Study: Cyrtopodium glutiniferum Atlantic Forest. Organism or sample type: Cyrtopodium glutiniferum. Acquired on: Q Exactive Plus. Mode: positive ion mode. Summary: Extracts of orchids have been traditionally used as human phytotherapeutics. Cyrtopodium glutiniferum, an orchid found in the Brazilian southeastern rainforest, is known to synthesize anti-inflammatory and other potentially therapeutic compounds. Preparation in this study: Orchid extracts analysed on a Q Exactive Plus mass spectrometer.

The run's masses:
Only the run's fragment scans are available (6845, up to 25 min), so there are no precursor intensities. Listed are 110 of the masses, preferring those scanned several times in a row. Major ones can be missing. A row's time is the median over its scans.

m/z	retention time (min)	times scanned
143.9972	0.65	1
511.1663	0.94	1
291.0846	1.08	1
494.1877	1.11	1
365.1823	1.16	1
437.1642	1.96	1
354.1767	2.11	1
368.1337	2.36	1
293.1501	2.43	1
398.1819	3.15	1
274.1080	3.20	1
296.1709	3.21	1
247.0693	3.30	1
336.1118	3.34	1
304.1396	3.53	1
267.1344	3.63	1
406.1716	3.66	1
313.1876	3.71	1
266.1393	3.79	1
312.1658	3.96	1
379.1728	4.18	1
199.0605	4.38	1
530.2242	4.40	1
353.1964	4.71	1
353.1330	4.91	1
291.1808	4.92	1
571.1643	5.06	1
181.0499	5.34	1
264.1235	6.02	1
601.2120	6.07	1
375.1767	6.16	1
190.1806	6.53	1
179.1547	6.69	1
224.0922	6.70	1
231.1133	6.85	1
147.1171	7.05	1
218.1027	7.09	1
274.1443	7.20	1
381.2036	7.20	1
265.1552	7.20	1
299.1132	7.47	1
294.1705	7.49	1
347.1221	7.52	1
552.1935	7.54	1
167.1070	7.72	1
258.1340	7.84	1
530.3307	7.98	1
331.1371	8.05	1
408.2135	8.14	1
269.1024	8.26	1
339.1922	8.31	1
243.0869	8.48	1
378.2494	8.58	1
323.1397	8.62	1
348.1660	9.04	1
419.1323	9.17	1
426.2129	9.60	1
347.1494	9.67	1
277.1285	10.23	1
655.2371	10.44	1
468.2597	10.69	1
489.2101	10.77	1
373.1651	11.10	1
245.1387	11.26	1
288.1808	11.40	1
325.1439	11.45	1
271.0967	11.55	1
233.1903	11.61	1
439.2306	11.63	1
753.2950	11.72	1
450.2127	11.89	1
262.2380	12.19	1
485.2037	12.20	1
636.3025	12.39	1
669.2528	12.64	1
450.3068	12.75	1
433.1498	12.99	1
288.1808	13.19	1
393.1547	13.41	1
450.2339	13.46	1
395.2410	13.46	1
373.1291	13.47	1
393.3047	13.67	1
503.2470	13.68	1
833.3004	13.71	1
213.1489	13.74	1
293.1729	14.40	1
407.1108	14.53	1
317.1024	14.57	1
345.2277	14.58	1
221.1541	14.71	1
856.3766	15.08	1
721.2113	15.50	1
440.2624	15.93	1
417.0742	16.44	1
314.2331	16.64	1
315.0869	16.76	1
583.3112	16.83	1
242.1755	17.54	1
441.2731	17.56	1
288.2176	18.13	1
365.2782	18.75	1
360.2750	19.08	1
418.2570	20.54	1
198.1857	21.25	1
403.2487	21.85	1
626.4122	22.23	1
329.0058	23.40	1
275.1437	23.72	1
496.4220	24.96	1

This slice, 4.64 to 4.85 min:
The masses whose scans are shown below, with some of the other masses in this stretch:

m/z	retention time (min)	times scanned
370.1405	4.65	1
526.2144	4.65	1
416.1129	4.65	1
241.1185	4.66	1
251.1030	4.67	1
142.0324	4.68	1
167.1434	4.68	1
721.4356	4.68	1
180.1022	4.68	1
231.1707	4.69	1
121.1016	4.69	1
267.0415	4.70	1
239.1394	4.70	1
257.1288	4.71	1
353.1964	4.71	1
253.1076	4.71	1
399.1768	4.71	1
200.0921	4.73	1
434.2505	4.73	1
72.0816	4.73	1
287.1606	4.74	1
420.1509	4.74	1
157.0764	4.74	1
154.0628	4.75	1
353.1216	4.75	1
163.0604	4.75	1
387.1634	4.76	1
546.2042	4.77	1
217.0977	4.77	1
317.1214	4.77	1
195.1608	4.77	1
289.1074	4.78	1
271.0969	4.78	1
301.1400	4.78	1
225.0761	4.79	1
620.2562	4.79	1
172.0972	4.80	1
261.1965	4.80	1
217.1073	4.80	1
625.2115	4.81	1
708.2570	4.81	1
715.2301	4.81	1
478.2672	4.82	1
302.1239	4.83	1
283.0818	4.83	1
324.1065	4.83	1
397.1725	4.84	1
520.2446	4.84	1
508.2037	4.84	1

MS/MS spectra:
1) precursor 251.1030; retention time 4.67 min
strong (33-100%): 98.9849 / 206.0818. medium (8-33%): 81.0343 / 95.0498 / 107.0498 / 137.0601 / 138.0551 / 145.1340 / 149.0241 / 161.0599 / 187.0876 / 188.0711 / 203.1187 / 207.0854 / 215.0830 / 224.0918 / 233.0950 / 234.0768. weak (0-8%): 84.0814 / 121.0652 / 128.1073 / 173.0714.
Composition C12H15N2O4+; not identified further.
Peak assignments:
- 81.0343: C5H5O+
- 84.0814: C5H10N+
- 95.0498: C6H7O+
- 107.0498: C7H7O+
- 121.0652: C8H9O+
- 137.0601: C8H9O2+
- 138.0551: C7H8NO2+
- 149.0241: C8H5O3+
- 161.0599: C10H9O2+ (loss of C2H6N2O2)
- 173.0714: C10H9N2O+ (loss of C2H6O3)
- 187.0876: C11H11N2O+ (loss of CH2O2 + H2O)
- 188.0711: C11H10NO2+ (loss of CH5NO2)
- 206.0818: C11H12NO3+ (loss of CH3NO)
- 215.0830: C12H11N2O2+ (loss of 2 H2O)
- 234.0768: C12H12NO4+ (loss of NH3)

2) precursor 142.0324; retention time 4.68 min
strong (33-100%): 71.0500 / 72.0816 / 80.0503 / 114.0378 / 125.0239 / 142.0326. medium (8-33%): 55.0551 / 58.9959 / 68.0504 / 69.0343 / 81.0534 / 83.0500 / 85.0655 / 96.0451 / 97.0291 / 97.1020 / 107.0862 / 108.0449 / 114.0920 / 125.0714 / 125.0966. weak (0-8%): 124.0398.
Composition C6H8NOS+; not identified further.
Peak assignments:
- 55.0551: C4H7+ (loss of C2HNOS)
- 58.9959: C2H3S+ (loss of C4H5NO)
- 68.0504: C4H6N+ (loss of C2H2OS)
- 69.0343: C4H5O+ (loss of C2H3NS)
- 71.0500: C4H7O+ (loss of C2HNS)
- 80.0503: C5H6N+ (loss of CH2OS)
- 83.0500: C5H7O+ (loss of CHNS)
- 96.0451: C5H6NO+ (loss of CH2S)
- 108.0449: C6H6NO+ (loss of H2S)
- 114.0378: C5H8NS+ (loss of CO)
- 142.0326: precursor

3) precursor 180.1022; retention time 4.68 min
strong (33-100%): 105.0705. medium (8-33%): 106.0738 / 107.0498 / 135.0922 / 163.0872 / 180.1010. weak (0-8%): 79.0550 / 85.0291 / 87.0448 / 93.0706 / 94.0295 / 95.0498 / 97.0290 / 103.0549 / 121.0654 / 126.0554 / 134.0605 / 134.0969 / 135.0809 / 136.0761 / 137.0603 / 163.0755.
Composition C10H14NO2+; not identified further.
Peak assignments:
- 79.0550: C6H7+
- 85.0291: C4H5O2+ (loss of C6H9N)
- 94.0295: C5H4NO+ (loss of C5H10O)
- 105.0705: C8H9+ (loss of C2H5NO2)
- 107.0498: C7H7O+ (loss of C3H7NO)
- 121.0654: C8H9O+ (loss of C2H5NO)
- 126.0554: C6H8NO2+ (loss of C4H6)
- 134.0605: C8H8NO+ (loss of C2H6O)
- 134.0969: C9H12N+ (loss of CH2O2)
- 135.0809: C9H11O+ (loss of CH3NO)
- 136.0761: C8H10NO+ (loss of C2H4O)
- 180.1010: precursor

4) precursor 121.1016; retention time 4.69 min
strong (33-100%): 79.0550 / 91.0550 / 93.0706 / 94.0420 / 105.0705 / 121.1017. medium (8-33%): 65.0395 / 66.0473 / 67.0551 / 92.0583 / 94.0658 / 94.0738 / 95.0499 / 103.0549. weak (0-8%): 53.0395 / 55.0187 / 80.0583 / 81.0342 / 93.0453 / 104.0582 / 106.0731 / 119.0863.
Composition C9H13+; not identified further.
Peak assignments:
- 53.0395: C4H5+ (loss of C5H8)
- 65.0395: C5H5+ (loss of C4H8)
- 67.0551: C5H7+ (loss of C4H6)
- 79.0550: C6H7+ (loss of C3H6)
- 91.0550: C7H7+ (loss of C2H6)
- 93.0706: C7H9+ (loss of C2H4)
- 105.0705: C8H9+ (loss of CH4)
- 121.1017: precursor

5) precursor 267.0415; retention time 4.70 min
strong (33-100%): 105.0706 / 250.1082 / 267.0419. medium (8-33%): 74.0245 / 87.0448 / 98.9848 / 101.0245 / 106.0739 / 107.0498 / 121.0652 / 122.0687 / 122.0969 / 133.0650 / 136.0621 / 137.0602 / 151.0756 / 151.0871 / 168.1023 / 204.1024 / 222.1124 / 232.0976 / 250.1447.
C9H12N2NaO4S+; most likely C9H12N2O4S as [M+Na]+. No structure assigned. Likely class: Carboxylic acids and derivatives. This ion alone may not settle the call.
Peak assignments:
- 74.0245: C2H4NO2+
- 87.0448: C4H7O2+
- 101.0245: C4H5O3+
- 105.0706: C8H9+
- 107.0498: C7H7O+
- 121.0652: C8H9O+
- 122.0969: C8H12N+
- 133.0650: C9H9O+
- 136.0621: C4H10NO4+
- 137.0602: C8H9O2+
- 151.0871: C8H11N2O+
- 267.0419: precursor

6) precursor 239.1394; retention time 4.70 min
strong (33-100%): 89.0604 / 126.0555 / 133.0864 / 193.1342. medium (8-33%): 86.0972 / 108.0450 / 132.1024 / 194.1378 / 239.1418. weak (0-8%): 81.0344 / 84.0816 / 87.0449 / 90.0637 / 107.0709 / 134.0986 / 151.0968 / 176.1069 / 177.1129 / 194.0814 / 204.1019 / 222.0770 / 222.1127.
Composition C12H19N2O3+; not identified further. Likely class: Carboxylic acids and derivatives.
Peak assignments:
- 81.0344: C5H5O+
- 84.0816: C5H10N+
- 86.0972: C5H12N+
- 107.0709: C4H11O3+
- 108.0450: C6H6NO+
- 126.0555: C6H8NO2+
- 132.1024: C6H14NO2+
- 193.1342: C11H17N2O+ (loss of CH2O2)
- 194.0814: C10H12NO3+ (loss of C2H7N)
- 222.1127: C12H16NO3+ (loss of NH3)
- 239.1418: precursor

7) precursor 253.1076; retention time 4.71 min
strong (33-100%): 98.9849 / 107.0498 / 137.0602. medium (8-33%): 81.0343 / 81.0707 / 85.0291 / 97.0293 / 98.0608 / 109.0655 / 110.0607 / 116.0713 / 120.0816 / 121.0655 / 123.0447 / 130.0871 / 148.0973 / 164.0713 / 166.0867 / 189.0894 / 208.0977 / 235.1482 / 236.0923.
Losses from the precursor: C5H8O4 to 121.0655, C6H10O4 to 107.0498. Fragments with one fitting formula: 148.0973 C6H14NO3+, 130.0871 C6H12NO2+, 123.0447 C7H7O2+, 121.0655 C8H9O+, 120.0816 C8H10N+, 116.0713 C5H10NO2+, 110.0607 C6H8NO+, 109.0655 C7H9O+, 107.0498 C7H7O+, 98.0608 C5H8NO+, 97.0293 C5H5O2+, 85.0291 C4H5O2+, 81.0707 C6H9+, 81.0343 C5H5O+. No formula scored well. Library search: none.

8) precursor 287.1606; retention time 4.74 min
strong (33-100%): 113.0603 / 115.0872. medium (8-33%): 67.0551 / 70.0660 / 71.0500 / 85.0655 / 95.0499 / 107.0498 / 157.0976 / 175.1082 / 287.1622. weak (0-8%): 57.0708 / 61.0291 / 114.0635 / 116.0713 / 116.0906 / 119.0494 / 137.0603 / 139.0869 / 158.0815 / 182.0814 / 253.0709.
C13H23N2O5+; most likely C13H22N2O5 as [M+H]+. No structure assigned. Likely class: Carboxylic acids and derivatives.
Possible structures for C13H22N2O5 [M+H]+ (probability):
- 0.07 CC(=O)NC(CCCNC(=O)C=C(C)CCO)C(=O)O (in silico)
- 0.03 CC(=O)NC(C=O)CCCN(O)C(=O)C=C(C)CCO (in silico)
- 0.90 something else
Peak assignments:
- 57.0708: C4H9+
- 67.0551: C5H7+
- 70.0660: C4H8N+
- 71.0500: C4H7O+
- 85.0655: C5H9O+
- 95.0499: C6H7O+
- 107.0498: C7H7O+
- 113.0603: C6H9O2+
- 115.0872: C5H11N2O+
- 116.0713: C5H10NO2+
- 137.0603: C8H9O2+
- 157.0976: C7H13N2O2+
- 158.0815: C7H12NO3+
- 175.1082: C7H15N2O3+
- 182.0814: C9H12NO3+
- 287.1622: precursor

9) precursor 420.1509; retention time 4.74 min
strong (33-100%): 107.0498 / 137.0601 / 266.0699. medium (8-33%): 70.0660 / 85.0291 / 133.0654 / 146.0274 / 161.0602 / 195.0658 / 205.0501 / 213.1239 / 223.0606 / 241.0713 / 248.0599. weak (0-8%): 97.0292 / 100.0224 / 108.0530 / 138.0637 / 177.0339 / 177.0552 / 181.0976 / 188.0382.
C17H26NO11+; most likely C17H22O11 as [M+NH4]+. No structure assigned.
Peak assignments:
- 85.0291: C4H5O2+
- 97.0292: C5H5O2+
- 107.0498: C7H7O+
- 133.0654: C9H9O+
- 137.0601: C8H9O2+
- 161.0602: C10H9O2+
- 177.0552: C10H9O3+
- 195.0658: C10H11O4+
- 205.0501: C11H9O4+
- 223.0606: C11H11O5+
- 241.0713: C11H13O6+

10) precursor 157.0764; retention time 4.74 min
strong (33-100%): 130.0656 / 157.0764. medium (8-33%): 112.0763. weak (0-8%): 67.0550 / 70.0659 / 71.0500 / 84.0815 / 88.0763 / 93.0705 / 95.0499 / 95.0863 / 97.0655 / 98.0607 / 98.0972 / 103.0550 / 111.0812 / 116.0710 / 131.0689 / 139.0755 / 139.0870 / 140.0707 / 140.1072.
C10H9N2+; most likely C10H8N2 as [M+H]+. No structure assigned.
Peak assignments:
- 130.0656: C9H8N+ (loss of HCN)
- 157.0764: precursor

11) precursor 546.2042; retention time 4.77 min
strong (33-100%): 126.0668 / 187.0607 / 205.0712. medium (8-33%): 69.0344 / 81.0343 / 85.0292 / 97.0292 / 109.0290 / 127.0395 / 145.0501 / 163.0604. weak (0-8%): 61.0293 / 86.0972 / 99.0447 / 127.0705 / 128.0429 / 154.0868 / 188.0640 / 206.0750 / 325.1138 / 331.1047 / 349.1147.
C20H36NO16+; most likely C20H32O16 as [M+NH4]+. No structure assigned.
Peak assignments:
- 69.0344: C4H5O+
- 81.0343: C5H5O+
- 85.0292: C4H5O2+
- 97.0292: C5H5O2+
- 99.0447: C5H7O2+
- 109.0290: C6H5O2+
- 127.0395: C6H7O3+
- 145.0501: C6H9O4+
- 163.0604: C6H11O5+
- 187.0607: C8H11O5+
- 205.0712: C8H13O6+
- 349.1147: C14H21O10+

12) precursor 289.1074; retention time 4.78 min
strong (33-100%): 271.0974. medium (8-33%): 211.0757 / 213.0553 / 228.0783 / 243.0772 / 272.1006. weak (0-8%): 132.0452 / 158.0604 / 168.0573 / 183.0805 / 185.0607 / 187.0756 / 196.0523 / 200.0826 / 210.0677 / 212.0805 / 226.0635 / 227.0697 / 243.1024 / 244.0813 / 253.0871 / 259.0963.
C16H17O5+; most likely C16H16O5 as [M+H]+. No structure assigned.
Peak assignments:
- 187.0756: C12H11O2+
- 211.0757: C14H11O2+ (loss of C2H6O3)
- 213.0553: C13H9O3+ (loss of C3H8O2)
- 253.0871: C16H13O3+ (loss of 2 H2O)
- 271.0974: C16H15O4+ (loss of H2O)

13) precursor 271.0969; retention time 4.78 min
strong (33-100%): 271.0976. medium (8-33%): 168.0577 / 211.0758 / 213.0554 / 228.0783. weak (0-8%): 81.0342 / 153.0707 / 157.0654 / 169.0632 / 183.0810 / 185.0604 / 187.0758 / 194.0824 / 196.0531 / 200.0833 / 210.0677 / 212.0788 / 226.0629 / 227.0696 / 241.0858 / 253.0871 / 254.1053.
Elutes with scan 12, and together they fit one molecule, C16H16O5, as [M+H]+ there and [M+H-H2O]+ here. The ion is then C16H15O4+.
Peak assignments:
- 81.0342: C5H5O+
- 153.0707: C12H9+
- 157.0654: C11H9O+
- 168.0577: C12H8O+•
- 183.0810: C13H11O+ (loss of C3H4O3)
- 185.0604: C12H9O2+ (loss of C4H6O2)
- 187.0758: C12H11O2+ (loss of C4H4O2)
- 196.0531: C13H8O2+•
- 200.0833: C13H12O2+•
- 210.0677: C14H10O2+•
- 211.0758: C14H11O2+ (loss of C2H4O2)
- 213.0554: C13H9O3+ (loss of C3H6O)
- 226.0629: C14H10O3+•
- 228.0783: C14H12O3+•
- 253.0871: C16H13O3+ (loss of H2O)
- 271.0976: precursor

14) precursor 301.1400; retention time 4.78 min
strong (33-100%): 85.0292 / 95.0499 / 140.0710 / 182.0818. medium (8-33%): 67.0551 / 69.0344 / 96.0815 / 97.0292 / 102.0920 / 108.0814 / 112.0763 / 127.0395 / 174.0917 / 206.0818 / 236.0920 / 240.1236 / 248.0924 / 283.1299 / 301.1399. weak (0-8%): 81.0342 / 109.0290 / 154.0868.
C13H21N2O6+; most likely C13H17NO6 as [M+NH4]+. No structure assigned.
Peak assignments:
- 67.0551: C5H7+
- 69.0344: C4H5O+
- 81.0342: C5H5O+
- 85.0292: C4H5O2+
- 95.0499: C6H7O+
- 96.0815: C6H10N+
- 97.0292: C5H5O2+
- 102.0920: C5H12NO+
- 108.0814: C7H10N+
- 109.0290: C6H5O2+
- 112.0763: C6H10NO+
- 127.0395: C6H7O3+
- 140.0710: C7H10NO2+
- 154.0868: C8H12NO2+
- 174.0917: C11H12NO+
- 182.0818: C9H12NO3+
- 206.0818: C11H12NO3+
- 236.0920: C12H14NO4+
- 240.1236: C12H18NO4+ (loss of CH3NO2)
- 248.0924: C13H14NO4+ (loss of 2 H2O + NH3)
- 283.1299: C13H19N2O5+ (loss of H2O)
- 301.1399: precursor

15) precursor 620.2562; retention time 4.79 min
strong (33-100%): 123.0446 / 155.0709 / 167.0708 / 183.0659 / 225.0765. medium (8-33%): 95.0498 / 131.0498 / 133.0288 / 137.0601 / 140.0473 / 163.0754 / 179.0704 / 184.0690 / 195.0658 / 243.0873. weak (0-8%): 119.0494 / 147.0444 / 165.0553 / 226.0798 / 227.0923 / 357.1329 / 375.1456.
C27H42NO15+; most likely C27H38O15 as [M+NH4]+. No structure assigned.
Possible structures for C27H38O15 [M+NH4]+ (probability):
- 0.09 COc1cc(C(O)C(CO)Oc2c(OC)cc(C(O)C(O)CO)cc2OC)ccc1OC1OC(CO)C(O)C(O)C1O (in silico)
- 0.05 COc1cc(C(OC2OC(CO)C(O)C(O)C2O)C(CO)Oc2c(OC)cc(C(O)C(O)CO)cc2OC)ccc1O (in silico)
- 0.86 something else
Peak assignments:
- 95.0498: C6H7O+
- 123.0446: C7H7O2+
- 131.0498: C9H7O+
- 133.0288: C8H5O2+
- 137.0601: C8H9O2+
- 140.0473: C7H8O3+•
- 155.0709: C8H11O3+
- 163.0754: C10H11O2+
- 167.0708: C9H11O3+
- 179.0704: C10H11O3+
- 183.0659: C9H11O4+
- 195.0658: C10H11O4+
- 225.0765: C11H13O5+
- 227.0923: C11H15O5+
- 243.0873: C11H15O6+

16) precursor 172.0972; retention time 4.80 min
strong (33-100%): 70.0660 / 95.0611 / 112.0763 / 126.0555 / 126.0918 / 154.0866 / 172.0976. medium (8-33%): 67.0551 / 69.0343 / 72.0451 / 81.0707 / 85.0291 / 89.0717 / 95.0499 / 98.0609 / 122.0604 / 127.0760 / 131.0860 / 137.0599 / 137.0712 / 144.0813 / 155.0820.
Composition C8H14NO3+; not identified further.
Peak assignments:
- 67.0551: C5H7+
- 69.0343: C4H5O+
- 70.0660: C4H8N+
- 72.0451: C3H6NO+
- 81.0707: C6H9+ (loss of C2H5NO3)
- 85.0291: C4H5O2+ (loss of C4H9NO)
- 95.0499: C6H7O+ (loss of C2H7NO2)
- 98.0609: C5H8NO+ (loss of C3H6O2)
- 112.0763: C6H10NO+ (loss of C2H4O2)
- 122.0604: C7H8NO+
- 126.0555: C6H8NO2+ (loss of C2H6O)
- 126.0918: C7H12NO+ (loss of CH2O2)
- 127.0760: C7H11O2+ (loss of CH3NO)
- 137.0599: C8H9O2+ (loss of H2O + NH3)
- 154.0866: C8H12NO2+ (loss of H2O)
- 172.0976: precursor

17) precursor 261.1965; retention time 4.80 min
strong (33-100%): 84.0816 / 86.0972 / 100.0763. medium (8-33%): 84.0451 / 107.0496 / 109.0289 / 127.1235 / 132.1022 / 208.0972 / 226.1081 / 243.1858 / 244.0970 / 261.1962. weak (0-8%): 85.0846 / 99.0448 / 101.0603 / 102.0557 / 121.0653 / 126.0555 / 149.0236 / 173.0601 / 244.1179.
C16H25N2O+; most likely C16H24N2O as [M+H]+. No structure assigned.
Peak assignments:
- 84.0451: C4H6NO+
- 84.0816: C5H10N+
- 86.0972: C5H12N+
- 100.0763: C5H10NO+
- 107.0496: C7H7O+
- 121.0653: C8H9O+
- 127.1235: C7H15N2+
- 261.1962: precursor

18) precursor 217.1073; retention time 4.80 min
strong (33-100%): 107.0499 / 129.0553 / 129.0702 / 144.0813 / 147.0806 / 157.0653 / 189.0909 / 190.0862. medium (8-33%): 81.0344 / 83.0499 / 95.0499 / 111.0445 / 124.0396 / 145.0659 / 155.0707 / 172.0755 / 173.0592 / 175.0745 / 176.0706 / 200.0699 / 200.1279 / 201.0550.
Fragments with one fitting formula: 155.0707 C8H11O3+, 144.0813 C10H10N+, 129.0553 C6H9O3+, 111.0445 C6H7O2+, 95.0499 C6H7O+, 83.0499 C5H7O+, 81.0344 C5H5O+. No formula scored well. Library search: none.

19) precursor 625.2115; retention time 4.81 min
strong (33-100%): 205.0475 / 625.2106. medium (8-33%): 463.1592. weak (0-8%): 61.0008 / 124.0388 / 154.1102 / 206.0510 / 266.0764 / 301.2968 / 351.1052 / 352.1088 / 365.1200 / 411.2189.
Comes out with scan 15, and together they fit one molecule, C27H38O15, as [M+NH4]+ there and [M+Na]+ here. That would make the ion C27H38NaO15+.
Possible structures for C27H38O15 [M+Na]+ (probability):
- 0.20 COc1cc(C(O)C(CO)Oc2c(OC)cc(C(O)C(O)CO)cc2OC)ccc1OC1OC(CO)C(O)C(O)C1O (in silico)
- 0.80 something else
Peak assignments:
- 205.0475: C9H10NaO4+
- 411.2189: C25H31O5+
- 463.1592: C21H28NaO10+
- 625.2106: precursor

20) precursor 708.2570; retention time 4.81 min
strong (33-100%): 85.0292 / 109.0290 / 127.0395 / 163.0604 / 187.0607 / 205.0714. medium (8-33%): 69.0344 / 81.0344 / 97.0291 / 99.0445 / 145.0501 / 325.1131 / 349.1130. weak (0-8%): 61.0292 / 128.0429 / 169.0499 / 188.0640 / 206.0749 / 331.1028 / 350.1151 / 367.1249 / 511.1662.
C26H46NO21+; most likely C26H42O21 as [M+NH4]+. No structure assigned. Likely class: Organooxygen compounds.
Peak assignments:
- 61.0292: C2H5O2+
- 69.0344: C4H5O+
- 81.0344: C5H5O+
- 85.0292: C4H5O2+
- 97.0291: C5H5O2+
- 99.0445: C5H7O2+
- 109.0290: C6H5O2+
- 127.0395: C6H7O3+
- 145.0501: C6H9O4+
- 163.0604: C6H11O5+
- 187.0607: C8H11O5+
- 205.0714: C8H13O6+

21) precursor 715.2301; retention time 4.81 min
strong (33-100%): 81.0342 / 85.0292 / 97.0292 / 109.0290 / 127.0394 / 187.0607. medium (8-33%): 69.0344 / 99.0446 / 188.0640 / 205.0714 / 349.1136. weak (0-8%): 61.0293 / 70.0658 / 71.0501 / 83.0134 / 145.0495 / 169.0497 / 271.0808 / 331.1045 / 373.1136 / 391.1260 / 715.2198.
Ion formula probably C28H43O21+.
Peak assignments:
- 69.0344: C4H5O+
- 81.0342: C5H5O+
- 83.0134: C4H3O2+
- 85.0292: C4H5O2+
- 97.0292: C5H5O2+
- 99.0446: C5H7O2+
- 109.0290: C6H5O2+
- 127.0394: C6H7O3+
- 145.0495: C6H9O4+
- 187.0607: C8H11O5+
- 205.0714: C8H13O6+
- 331.1045: C14H19O9+
- 349.1136: C14H21O10+
- 391.1260: C16H23O11+

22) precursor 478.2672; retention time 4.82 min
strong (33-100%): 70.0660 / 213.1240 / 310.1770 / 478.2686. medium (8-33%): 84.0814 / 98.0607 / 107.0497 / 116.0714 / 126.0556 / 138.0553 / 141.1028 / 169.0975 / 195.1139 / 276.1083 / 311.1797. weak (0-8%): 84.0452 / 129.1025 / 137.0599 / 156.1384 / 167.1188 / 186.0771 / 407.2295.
[M+H]+ of C23H35N5O6; a weak lead is CC(N)C(=O)N1CCCC1C(=O)N1CCCC1C(=O)N1CCCC1C(=O)N1CCCC1C(=O)O or something close to it. Likely class: Polypeptides.
Possible structures for C23H35N5O6 [M+H]+ (probability):
- 0.42 CC(N)C(=O)N1CCCC1C(=O)N1CCCC1C(=O)N1CCCC1C(=O)N1CCCC1C(=O)O
- 0.58 something else
Peak assignments:
- 70.0660: C4H8N+
- 84.0814: C5H10N+
- 98.0607: C5H8NO+
- 107.0497: C7H7O+
- 116.0714: C5H10NO2+
- 126.0556: C6H8NO2+
- 129.1025: C6H13N2O+
- 137.0599: C8H9O2+
- 138.0553: C7H8NO2+
- 141.1028: C7H13N2O+
- 156.1384: C9H18NO+
- 169.0975: C8H13N2O2+
- 195.1139: C10H15N2O2+
- 213.1240: C10H17N2O3+
- 276.1083: C9H16N4O6+•
- 310.1770: C15H24N3O4+
- 478.2686: precursor

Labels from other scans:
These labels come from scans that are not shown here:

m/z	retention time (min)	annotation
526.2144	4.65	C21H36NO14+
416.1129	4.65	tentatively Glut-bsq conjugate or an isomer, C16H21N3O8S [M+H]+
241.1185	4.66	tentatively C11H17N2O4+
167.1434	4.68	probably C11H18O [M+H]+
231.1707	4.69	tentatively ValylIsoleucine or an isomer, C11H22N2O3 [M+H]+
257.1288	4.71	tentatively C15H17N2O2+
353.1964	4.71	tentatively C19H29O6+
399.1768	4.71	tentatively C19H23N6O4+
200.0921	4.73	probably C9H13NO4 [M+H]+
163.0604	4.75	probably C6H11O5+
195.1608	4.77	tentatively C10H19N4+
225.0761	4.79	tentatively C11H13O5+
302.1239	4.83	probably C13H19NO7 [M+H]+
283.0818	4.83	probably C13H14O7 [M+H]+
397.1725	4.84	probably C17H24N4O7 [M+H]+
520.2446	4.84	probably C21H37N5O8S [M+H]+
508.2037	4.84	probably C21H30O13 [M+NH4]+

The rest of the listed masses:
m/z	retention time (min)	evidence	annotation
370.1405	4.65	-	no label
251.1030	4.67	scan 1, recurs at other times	C12H15N2O4+ (perhaps background, or a peak's tail)
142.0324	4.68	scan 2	C6H8NOS+
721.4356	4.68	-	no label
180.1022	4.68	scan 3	C10H14NO2+
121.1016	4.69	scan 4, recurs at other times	C9H13+ (perhaps background, or a peak's tail)
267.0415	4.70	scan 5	probably C9H12N2O4S [M+Na]+
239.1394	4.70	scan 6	C12H19N2O3+
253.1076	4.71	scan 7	no label
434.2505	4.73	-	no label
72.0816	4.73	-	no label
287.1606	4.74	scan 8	probably C13H22N2O5 [M+H]+
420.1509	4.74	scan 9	probably C17H22O11 [M+NH4]+
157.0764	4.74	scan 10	probably C10H8N2 [M+H]+
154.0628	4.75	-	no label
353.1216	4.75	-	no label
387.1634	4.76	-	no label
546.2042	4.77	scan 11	probably C20H32O16 [M+NH4]+
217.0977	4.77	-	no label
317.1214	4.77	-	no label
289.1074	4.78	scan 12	probably C16H16O5 [M+H]+
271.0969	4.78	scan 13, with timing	probably [M+H-H2O]+ of the molecule that gives 289.1074 (C16H16O5)
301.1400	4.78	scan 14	probably C13H17NO6 [M+NH4]+
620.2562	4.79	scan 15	probably C27H38O15 [M+NH4]+
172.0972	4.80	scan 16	C8H14NO3+
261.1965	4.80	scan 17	probably C16H24N2O [M+H]+
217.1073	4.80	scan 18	no label
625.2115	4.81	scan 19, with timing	probably [M+Na]+ of the molecule that gives 620.2562 (C27H38O15)
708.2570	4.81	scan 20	probably C26H42O21 [M+NH4]+
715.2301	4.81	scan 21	tentatively C28H43O21+
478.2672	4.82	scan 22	tentatively CC(N)C(=O)N1CCCC1C(=O)N1CCCC1C(=O)N1CCCC1C(=O)N1CCCC1C(=O)O or an isomer, C23H35N5O6 [M+H]+
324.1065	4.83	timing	probably [M+Na]+ of the molecule that gives 302.1239 (C13H19NO7)

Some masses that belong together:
- At 4.78 min, 2 masses probably come from one molecule, C16H16O5: 289.1074 [M+H]+ and 271.0969 [M+H-H2O]+.
- At 4.79 min, 2 masses probably come from one molecule, C27H38O15: 620.2562 [M+NH4]+ and 625.2115 [M+Na]+.
- At 4.83 min, 2 masses probably come from one molecule, C13H19NO7: 302.1239 [M+H]+ and 324.1065 [M+Na]+.